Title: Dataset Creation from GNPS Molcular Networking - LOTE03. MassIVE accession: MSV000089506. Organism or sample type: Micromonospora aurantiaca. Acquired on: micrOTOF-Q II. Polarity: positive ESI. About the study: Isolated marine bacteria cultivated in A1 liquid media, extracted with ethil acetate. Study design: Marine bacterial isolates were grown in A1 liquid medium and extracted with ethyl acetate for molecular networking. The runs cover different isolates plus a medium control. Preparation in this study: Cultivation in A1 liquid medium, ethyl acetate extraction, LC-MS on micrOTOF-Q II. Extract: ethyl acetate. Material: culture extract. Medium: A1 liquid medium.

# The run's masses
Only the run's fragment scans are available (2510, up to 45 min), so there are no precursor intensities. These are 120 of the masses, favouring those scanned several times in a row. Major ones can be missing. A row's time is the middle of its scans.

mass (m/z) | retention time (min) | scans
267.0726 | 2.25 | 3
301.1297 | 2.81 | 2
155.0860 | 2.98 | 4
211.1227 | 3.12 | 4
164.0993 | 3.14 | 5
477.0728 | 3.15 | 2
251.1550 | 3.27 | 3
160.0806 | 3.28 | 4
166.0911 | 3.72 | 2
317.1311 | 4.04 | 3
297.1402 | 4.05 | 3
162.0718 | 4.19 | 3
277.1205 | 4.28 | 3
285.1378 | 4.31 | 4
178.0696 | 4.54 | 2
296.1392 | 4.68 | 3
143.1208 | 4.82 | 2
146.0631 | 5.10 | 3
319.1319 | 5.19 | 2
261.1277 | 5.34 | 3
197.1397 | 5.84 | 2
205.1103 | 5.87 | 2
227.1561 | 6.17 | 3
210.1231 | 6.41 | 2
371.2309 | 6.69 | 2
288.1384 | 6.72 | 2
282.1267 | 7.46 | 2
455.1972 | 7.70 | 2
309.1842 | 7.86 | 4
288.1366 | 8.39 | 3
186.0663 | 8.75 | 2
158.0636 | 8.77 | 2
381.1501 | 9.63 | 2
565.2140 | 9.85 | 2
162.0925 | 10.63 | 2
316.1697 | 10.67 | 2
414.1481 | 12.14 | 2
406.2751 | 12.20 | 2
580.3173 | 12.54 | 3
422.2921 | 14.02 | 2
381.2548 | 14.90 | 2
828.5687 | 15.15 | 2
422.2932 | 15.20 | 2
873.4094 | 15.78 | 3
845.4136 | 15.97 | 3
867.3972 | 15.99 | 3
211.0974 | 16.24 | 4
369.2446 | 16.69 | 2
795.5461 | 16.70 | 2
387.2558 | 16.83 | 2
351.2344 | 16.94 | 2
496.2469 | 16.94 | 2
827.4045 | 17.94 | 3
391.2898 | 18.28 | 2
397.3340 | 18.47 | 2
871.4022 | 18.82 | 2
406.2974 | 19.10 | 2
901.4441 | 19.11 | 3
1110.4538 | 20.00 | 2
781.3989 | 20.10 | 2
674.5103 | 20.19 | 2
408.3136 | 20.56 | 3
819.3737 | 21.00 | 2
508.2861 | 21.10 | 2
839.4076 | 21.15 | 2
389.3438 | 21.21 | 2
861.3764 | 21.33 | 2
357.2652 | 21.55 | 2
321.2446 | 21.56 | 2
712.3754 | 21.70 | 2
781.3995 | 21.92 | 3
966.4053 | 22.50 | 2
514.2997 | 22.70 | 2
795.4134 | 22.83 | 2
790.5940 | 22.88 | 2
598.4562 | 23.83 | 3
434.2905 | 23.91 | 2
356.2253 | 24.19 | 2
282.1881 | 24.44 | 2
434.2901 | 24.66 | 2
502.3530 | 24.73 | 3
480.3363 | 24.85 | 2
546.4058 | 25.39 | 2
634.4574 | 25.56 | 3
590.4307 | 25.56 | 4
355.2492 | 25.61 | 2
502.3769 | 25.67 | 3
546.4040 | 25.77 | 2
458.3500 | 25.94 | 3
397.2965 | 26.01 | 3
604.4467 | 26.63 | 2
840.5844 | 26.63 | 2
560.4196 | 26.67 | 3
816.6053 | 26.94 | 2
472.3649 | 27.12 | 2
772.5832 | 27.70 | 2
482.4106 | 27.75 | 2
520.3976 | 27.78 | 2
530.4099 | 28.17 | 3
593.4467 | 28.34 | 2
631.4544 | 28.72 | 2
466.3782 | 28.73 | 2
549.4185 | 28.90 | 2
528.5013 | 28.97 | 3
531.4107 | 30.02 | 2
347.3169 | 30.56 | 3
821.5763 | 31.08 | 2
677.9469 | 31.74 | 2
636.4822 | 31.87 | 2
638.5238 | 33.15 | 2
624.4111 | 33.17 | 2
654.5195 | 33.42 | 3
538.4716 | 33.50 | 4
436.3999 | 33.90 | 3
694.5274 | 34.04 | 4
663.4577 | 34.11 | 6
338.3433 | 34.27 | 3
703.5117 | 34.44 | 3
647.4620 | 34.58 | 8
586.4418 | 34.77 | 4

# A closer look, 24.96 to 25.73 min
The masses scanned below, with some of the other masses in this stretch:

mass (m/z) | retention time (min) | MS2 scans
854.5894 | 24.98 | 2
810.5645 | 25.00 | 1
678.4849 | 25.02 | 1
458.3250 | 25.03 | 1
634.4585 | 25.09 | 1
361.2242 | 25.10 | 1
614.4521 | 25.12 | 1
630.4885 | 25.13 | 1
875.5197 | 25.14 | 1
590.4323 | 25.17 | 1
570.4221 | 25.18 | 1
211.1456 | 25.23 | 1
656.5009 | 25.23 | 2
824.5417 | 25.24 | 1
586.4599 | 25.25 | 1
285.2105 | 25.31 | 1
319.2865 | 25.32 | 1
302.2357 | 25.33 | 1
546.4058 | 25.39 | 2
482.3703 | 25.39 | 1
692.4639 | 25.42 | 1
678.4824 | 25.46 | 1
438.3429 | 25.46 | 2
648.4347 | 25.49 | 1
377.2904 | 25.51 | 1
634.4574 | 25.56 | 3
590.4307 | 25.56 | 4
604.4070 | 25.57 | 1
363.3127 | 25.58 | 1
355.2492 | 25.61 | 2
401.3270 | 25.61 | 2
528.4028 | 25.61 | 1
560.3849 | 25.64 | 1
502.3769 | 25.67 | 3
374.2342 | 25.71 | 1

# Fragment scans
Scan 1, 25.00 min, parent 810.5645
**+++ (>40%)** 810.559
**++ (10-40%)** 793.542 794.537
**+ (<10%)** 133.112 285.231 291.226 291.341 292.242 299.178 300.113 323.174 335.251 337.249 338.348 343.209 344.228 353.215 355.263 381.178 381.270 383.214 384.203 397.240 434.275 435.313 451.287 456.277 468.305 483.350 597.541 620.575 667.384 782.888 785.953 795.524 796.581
Best ion formula, uncertain: C41H80NO14+. This scan alone may not settle the call. Estimated probability 0.61.
Fragment ions:
  810.559 = C41H80NO14+ precursor
  667.384 = C32H59O14+
  597.541 = C37H73O5+
  483.350 = C24H51O9+
  456.277 = C20H42NO10+
  451.287 = C22H43O9+
  435.313 = C26H43O5+
  434.275 = C21H40NO8+
  384.203 = C19H30NO7+
  381.178 = C16H29O10+
  355.263 = C24H35O2+
  299.178 = C23H23+

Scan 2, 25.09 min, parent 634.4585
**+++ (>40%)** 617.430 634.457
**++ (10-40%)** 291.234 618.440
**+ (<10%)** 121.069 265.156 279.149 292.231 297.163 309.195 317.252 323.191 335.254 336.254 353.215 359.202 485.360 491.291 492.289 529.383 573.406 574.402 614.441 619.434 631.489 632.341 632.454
Likely Nonoxynol-9, CCCCCCCCCc1ccc(OCCOCCOCCOCCOCCOCCOCCOCCOCCO)cc1 or a close isomer (C33H60O10, [M+NH4]+). Estimated probability 0.82.
Fragment ions:
  617.430 = C33H61O10+
  573.406 = C31H57O9+
  491.291 = C24H43O10+
  336.254 = C20H34NO3+
  291.234 = C19H31O2+
Chance of each structure for C33H60O10 [M+NH4]+:
  Nonoxynol-9, CCCCCCCCCc1ccc(OCCOCCOCCOCCOCCOCCOCCOCCOCCO)cc1 0.46
  CCC(C)CCC(CC)c1ccc(OCCOCCOCCOCCOCCOCCOCCOCCOCCO)cc1 0.08
  CCC(C)CC(C)(CC)c1ccc(OCCOCCOCCOCCOCCOCCOCCOCCOCCO)cc1 0.07
  CCCCCCC(C)(C)c1ccc(OCCOCCOCCOCCOCCOCCOCCOCCOCCO)cc1 0.03
  not listed 0.36

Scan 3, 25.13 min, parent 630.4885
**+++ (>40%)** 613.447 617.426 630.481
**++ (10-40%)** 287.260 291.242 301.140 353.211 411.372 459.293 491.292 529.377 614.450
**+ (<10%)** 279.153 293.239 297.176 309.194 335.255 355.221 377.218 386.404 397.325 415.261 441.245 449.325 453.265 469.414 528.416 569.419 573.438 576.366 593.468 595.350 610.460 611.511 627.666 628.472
Best ion formula, uncertain: C31H68NO11+. This scan alone may not settle the call.

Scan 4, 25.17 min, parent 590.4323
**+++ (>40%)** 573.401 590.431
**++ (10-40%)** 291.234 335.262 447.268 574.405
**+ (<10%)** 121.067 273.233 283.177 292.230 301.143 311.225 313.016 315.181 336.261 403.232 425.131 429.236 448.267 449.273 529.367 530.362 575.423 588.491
Best ion formula, uncertain: C31H60NO9+. Estimated probability 0.57.
Fragment ions:
  590.431 = C31H60NO9+ precursor
  573.401 = C31H57O9+
  292.230 = C18H30NO2+
  291.234 = C19H31O2+
Chance of each structure for C31H56O9 [M+NH4]+:
  CCCCCCCCCc1ccc(OCCOCCOCCOCCOCCOCCOCCOCCO)cc1 0.13
  CCCCCCC(C)(C)c1ccc(OCCOCCOCCOCCOCCOCCOCCOCCO)cc1 0.07
  not listed 0.80

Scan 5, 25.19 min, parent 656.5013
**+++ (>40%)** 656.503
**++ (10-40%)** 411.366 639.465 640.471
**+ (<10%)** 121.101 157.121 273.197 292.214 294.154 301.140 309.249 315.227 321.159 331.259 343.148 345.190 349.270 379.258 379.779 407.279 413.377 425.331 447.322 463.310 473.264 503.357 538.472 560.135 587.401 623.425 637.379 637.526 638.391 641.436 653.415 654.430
Formula candidates: C37H71NO6P+ 0.08. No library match.

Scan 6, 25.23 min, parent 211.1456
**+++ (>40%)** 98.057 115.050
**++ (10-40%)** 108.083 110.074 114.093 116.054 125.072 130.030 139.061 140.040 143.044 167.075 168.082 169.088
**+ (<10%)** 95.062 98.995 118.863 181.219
Low-mass fragments fit 114.093 C6H12NO+, 108.083 C7H10N+, 95.062 C5H7N2+. No confident formula. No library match.

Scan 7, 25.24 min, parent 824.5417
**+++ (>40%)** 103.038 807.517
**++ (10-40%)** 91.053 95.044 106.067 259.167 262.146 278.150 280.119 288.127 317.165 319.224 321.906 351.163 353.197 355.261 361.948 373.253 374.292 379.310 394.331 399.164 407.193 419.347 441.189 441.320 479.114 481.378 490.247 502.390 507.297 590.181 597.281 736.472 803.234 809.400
Losses from the precursor: NH3 to 807.517. Low-mass fragments fit 103.038 C4H7O3+. No confident formula. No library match.

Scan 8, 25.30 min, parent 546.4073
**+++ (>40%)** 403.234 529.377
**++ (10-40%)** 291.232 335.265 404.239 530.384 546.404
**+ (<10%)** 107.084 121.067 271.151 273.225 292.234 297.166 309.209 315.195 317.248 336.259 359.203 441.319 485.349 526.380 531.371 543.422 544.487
C29H56NO8+; most likely C29H52O8 as [M+NH4]+. No structure assigned. Estimated probability 0.88.
Fragment ions:
  546.404 = C29H56NO8+ precursor
  529.377 = C29H53O8+
  403.234 = C20H35O8+
  359.203 = C18H31O7+
  291.232 = C19H31O2+
Chance of each structure for C29H52O8 [M+NH4]+:
  CCCCCCC(C)(C)c1ccc(OCCOCCOCCOCCOCCOCCOCCO)cc1 0.08
  CCCCCCCCCc1ccc(OCCOCCOCCOCCOCCOCCOCCO)cc1 0.05
  not listed 0.87

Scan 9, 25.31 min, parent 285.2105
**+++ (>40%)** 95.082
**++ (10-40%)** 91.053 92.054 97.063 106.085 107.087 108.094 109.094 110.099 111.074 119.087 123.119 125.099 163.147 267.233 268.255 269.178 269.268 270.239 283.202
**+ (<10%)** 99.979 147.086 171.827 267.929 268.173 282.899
Low-mass fragments fit 107.087 C8H11+, 106.085 C4H12NO2+. No confident formula. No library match.

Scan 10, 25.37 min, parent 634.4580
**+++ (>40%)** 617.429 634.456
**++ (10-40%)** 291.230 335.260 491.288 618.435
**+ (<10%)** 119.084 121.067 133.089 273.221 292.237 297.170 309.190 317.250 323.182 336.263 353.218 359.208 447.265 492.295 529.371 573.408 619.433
Likely Nonoxynol-9, CCCCCCCCCc1ccc(OCCOCCOCCOCCOCCOCCOCCOCCOCCO)cc1 or a close isomer (C33H60O10, [M+NH4]+). Estimated probability 0.84.
Fragment ions:
  634.456 = C33H64NO10+ precursor
  617.429 = C33H61O10+
  491.288 = C24H43O10+
  335.260 = C21H35O3+
  317.250 = C21H33O2+
  291.230 = C19H31O2+
Chance of each structure for C33H60O10 [M+NH4]+:
  Nonoxynol-9, CCCCCCCCCc1ccc(OCCOCCOCCOCCOCCOCCOCCOCCOCCO)cc1 0.47
  CCC(C)CCC(CC)c1ccc(OCCOCCOCCOCCOCCOCCOCCOCCOCCO)cc1 0.08
  CCC(C)CC(C)(CC)c1ccc(OCCOCCOCCOCCOCCOCCOCCOCCOCCO)cc1 0.07
  CCCCCCC(C)(C)c1ccc(OCCOCCOCCOCCOCCOCCOCCOCCOCCO)cc1 0.03
  not listed 0.35

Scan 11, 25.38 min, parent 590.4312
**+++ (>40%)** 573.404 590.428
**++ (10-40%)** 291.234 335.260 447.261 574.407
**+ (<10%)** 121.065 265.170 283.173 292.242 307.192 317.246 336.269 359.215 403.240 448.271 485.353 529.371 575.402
Best ion formula, uncertain: C31H60NO9+. Estimated probability 0.57.
Fragment ions:
  590.428 = C31H60NO9+ precursor
  573.404 = C31H57O9+
  529.371 = C29H53O8+
  447.261 = C22H39O9+
  307.192 = C18H27O4+
  291.234 = C19H31O2+
Chance of each structure for C31H56O9 [M+NH4]+:
  CCCCCCCCCc1ccc(OCCOCCOCCOCCOCCOCCOCCOCCO)cc1 0.13
  CCCCCCC(C)(C)c1ccc(OCCOCCOCCOCCOCCOCCOCCOCCO)cc1 0.07
  not listed 0.80

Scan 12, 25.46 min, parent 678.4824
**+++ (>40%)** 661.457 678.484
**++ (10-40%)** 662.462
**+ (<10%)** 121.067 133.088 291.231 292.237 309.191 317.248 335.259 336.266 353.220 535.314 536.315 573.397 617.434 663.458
C35H68NO11+; most likely C35H64O11 as [M+NH4]+. No structure assigned. Estimated probability 0.94.
Fragment ions:
  678.484 = C35H68NO11+ precursor
  661.457 = C35H65O11+
  535.314 = C26H47O11+
  335.259 = C21H35O3+
  309.191 = C14H29O7+
  291.231 = C19H31O2+
  133.088 = C6H13O3+
  121.067 = C8H9O+
Chance of each structure for C35H64O11 [M+NH4]+:
  CCCCCCCCCc1ccc(OCCOCCOCCOCCOCCOCCOCCOCCOCCOCCO)cc1 0.49
  CC(C)CCCCCCc1ccc(OCCOCCOCCOCCOCCOCCOCCOCCOCCOCCO)cc1 0.04
  CCCCCCCCCc1ccccc1OCCOCCOCCOCCOCCOCCOCCOCCOCCOCCO 0.04
  CC(C)C(C)CC(C)(C)c1ccc(OCCOCCOCCOCCOCCOCCOCCOCCOCCOCCO)cc1 0.04
  CCCCCCC(C)(C)c1ccc(OCCOCCOCCOCCOCCOCCOCCOCCOCCOCCO)cc1 0.04
  not listed 0.35

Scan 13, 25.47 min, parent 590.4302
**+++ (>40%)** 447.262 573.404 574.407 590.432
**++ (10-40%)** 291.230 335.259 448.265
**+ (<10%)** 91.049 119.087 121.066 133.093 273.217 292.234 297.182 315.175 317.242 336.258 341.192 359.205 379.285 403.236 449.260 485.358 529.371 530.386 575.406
Best ion formula, uncertain: C31H60NO9+. Estimated probability 0.57.
Fragment ions:
  590.432 = C31H60NO9+ precursor
  573.404 = C31H57O9+
  529.371 = C29H53O8+
  447.262 = C22H39O9+
  403.236 = C20H35O8+
  359.205 = C18H31O7+
  291.230 = C19H31O2+
  121.066 = C8H9O+
Chance of each structure for C31H56O9 [M+NH4]+:
  CCCCCCCCCc1ccc(OCCOCCOCCOCCOCCOCCOCCOCCO)cc1 0.13
  CCCCCCC(C)(C)c1ccc(OCCOCCOCCOCCOCCOCCOCCOCCO)cc1 0.07
  not listed 0.80

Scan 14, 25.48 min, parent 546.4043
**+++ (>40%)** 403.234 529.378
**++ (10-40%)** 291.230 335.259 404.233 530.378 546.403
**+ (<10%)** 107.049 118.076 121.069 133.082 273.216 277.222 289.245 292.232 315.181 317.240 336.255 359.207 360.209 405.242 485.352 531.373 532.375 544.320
C29H56NO8+; most likely C29H52O8 as [M+NH4]+. No structure assigned. Estimated probability 0.88.
Fragment ions:
  546.403 = C29H56NO8+ precursor
  529.378 = C29H53O8+
  485.352 = C27H49O7+
  403.234 = C20H35O8+
  359.207 = C18H31O7+
  315.181 = C16H27O6+
  291.230 = C19H31O2+
Chance of each structure for C29H52O8 [M+NH4]+:
  CCCCCCC(C)(C)c1ccc(OCCOCCOCCOCCOCCOCCOCCO)cc1 0.08
  CCCCCCCCCc1ccc(OCCOCCOCCOCCOCCOCCOCCO)cc1 0.05
  not listed 0.87

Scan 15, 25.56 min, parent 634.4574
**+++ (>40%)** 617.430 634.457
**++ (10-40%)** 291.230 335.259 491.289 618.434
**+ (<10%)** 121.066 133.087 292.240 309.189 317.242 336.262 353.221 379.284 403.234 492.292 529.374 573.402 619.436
Likely Nonoxynol-9, CCCCCCCCCc1ccc(OCCOCCOCCOCCOCCOCCOCCOCCOCCO)cc1 or a close isomer (C33H60O10, [M+NH4]+). Estimated probability 0.84.
Fragment ions:
  634.457 = C33H64NO10+ precursor
  617.430 = C33H61O10+
  491.289 = C24H43O10+
  335.259 = C21H35O3+
  291.230 = C19H31O2+
  133.087 = C6H13O3+
  121.066 = C8H9O+
Chance of each structure for C33H60O10 [M+NH4]+:
  Nonoxynol-9, CCCCCCCCCc1ccc(OCCOCCOCCOCCOCCOCCOCCOCCOCCO)cc1 0.47
  CCC(C)CCC(CC)c1ccc(OCCOCCOCCOCCOCCOCCOCCOCCOCCO)cc1 0.08
  CCC(C)CC(C)(CC)c1ccc(OCCOCCOCCOCCOCCOCCOCCOCCOCCO)cc1 0.07
  CCCCCCC(C)(C)c1ccc(OCCOCCOCCOCCOCCOCCOCCOCCOCCO)cc1 0.03
  not listed 0.35

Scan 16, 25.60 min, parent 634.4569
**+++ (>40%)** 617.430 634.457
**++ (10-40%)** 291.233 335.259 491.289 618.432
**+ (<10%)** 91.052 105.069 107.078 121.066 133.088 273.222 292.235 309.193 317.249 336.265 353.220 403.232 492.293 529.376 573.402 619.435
Likely Nonoxynol-9, CCCCCCCCCc1ccc(OCCOCCOCCOCCOCCOCCOCCOCCOCCO)cc1 or a close isomer (C33H60O10, [M+NH4]+). Estimated probability 0.84.
Fragment ions:
  634.457 = C33H64NO10+ precursor
  617.430 = C33H61O10+
  573.402 = C31H57O9+
  529.376 = C29H53O8+
  491.289 = C24H43O10+
  335.259 = C21H35O3+
  317.249 = C21H33O2+
  309.193 = C14H29O7+
  291.233 = C19H31O2+
  121.066 = C8H9O+
Chance of each structure for C33H60O10 [M+NH4]+:
  Nonoxynol-9, CCCCCCCCCc1ccc(OCCOCCOCCOCCOCCOCCOCCOCCOCCO)cc1 0.47
  CCC(C)CCC(CC)c1ccc(OCCOCCOCCOCCOCCOCCOCCOCCOCCO)cc1 0.08
  CCC(C)CC(C)(CC)c1ccc(OCCOCCOCCOCCOCCOCCOCCOCCOCCO)cc1 0.07
  CCCCCCC(C)(C)c1ccc(OCCOCCOCCOCCOCCOCCOCCOCCOCCO)cc1 0.03
  not listed 0.35

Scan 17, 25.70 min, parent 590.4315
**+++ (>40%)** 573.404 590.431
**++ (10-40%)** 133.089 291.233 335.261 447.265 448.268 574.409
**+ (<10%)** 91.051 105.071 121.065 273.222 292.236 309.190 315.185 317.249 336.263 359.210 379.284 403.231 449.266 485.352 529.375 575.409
Best ion formula, uncertain: C31H60NO9+. Estimated probability 0.57.
Fragment ions:
  590.431 = C31H60NO9+ precursor
  573.404 = C31H57O9+
  529.375 = C29H53O8+
  447.265 = C22H39O9+
  359.210 = C18H31O7+
  291.233 = C19H31O2+
  121.065 = C8H9O+
Chance of each structure for C31H56O9 [M+NH4]+:
  CCCCCCCCCc1ccc(OCCOCCOCCOCCOCCOCCOCCOCCO)cc1 0.13
  CCCCCCC(C)(C)c1ccc(OCCOCCOCCOCCOCCOCCOCCOCCO)cc1 0.07
  not listed 0.80

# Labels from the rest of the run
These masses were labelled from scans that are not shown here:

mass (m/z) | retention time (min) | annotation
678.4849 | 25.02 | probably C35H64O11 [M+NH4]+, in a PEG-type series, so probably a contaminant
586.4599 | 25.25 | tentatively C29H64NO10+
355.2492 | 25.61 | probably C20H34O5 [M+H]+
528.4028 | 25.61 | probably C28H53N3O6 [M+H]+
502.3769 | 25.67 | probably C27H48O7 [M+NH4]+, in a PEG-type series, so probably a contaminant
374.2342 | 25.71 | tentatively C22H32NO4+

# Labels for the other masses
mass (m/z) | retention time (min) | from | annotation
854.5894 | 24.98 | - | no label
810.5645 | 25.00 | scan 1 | tentatively C41H80NO14+
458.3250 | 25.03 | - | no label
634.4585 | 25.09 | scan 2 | likely Nonoxynol-9 or an isomer, C33H60O10 [M+NH4]+, usually a lab contaminant
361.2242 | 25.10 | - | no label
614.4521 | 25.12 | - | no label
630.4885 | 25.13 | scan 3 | tentatively C31H68NO11+
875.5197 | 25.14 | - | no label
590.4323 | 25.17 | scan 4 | tentatively C31H60NO9+, in a PEG-type series, so probably a contaminant
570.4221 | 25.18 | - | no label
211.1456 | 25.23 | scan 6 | no label
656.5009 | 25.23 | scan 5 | no label
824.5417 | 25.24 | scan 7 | no label
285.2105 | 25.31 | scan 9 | no label
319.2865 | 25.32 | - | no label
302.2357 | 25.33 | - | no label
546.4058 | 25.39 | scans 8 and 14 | probably C29H52O8 [M+NH4]+, in a PEG-type series, so probably a contaminant
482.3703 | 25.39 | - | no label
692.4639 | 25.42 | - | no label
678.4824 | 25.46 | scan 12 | probably C35H64O11 [M+NH4]+
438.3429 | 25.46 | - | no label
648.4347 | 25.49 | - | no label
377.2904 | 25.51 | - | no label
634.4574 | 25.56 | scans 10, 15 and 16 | likely Nonoxynol-9 or an isomer, C33H60O10 [M+NH4]+, usually a lab contaminant
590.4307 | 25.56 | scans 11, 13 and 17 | tentatively C31H60NO9+, in a PEG-type series, so probably a contaminant
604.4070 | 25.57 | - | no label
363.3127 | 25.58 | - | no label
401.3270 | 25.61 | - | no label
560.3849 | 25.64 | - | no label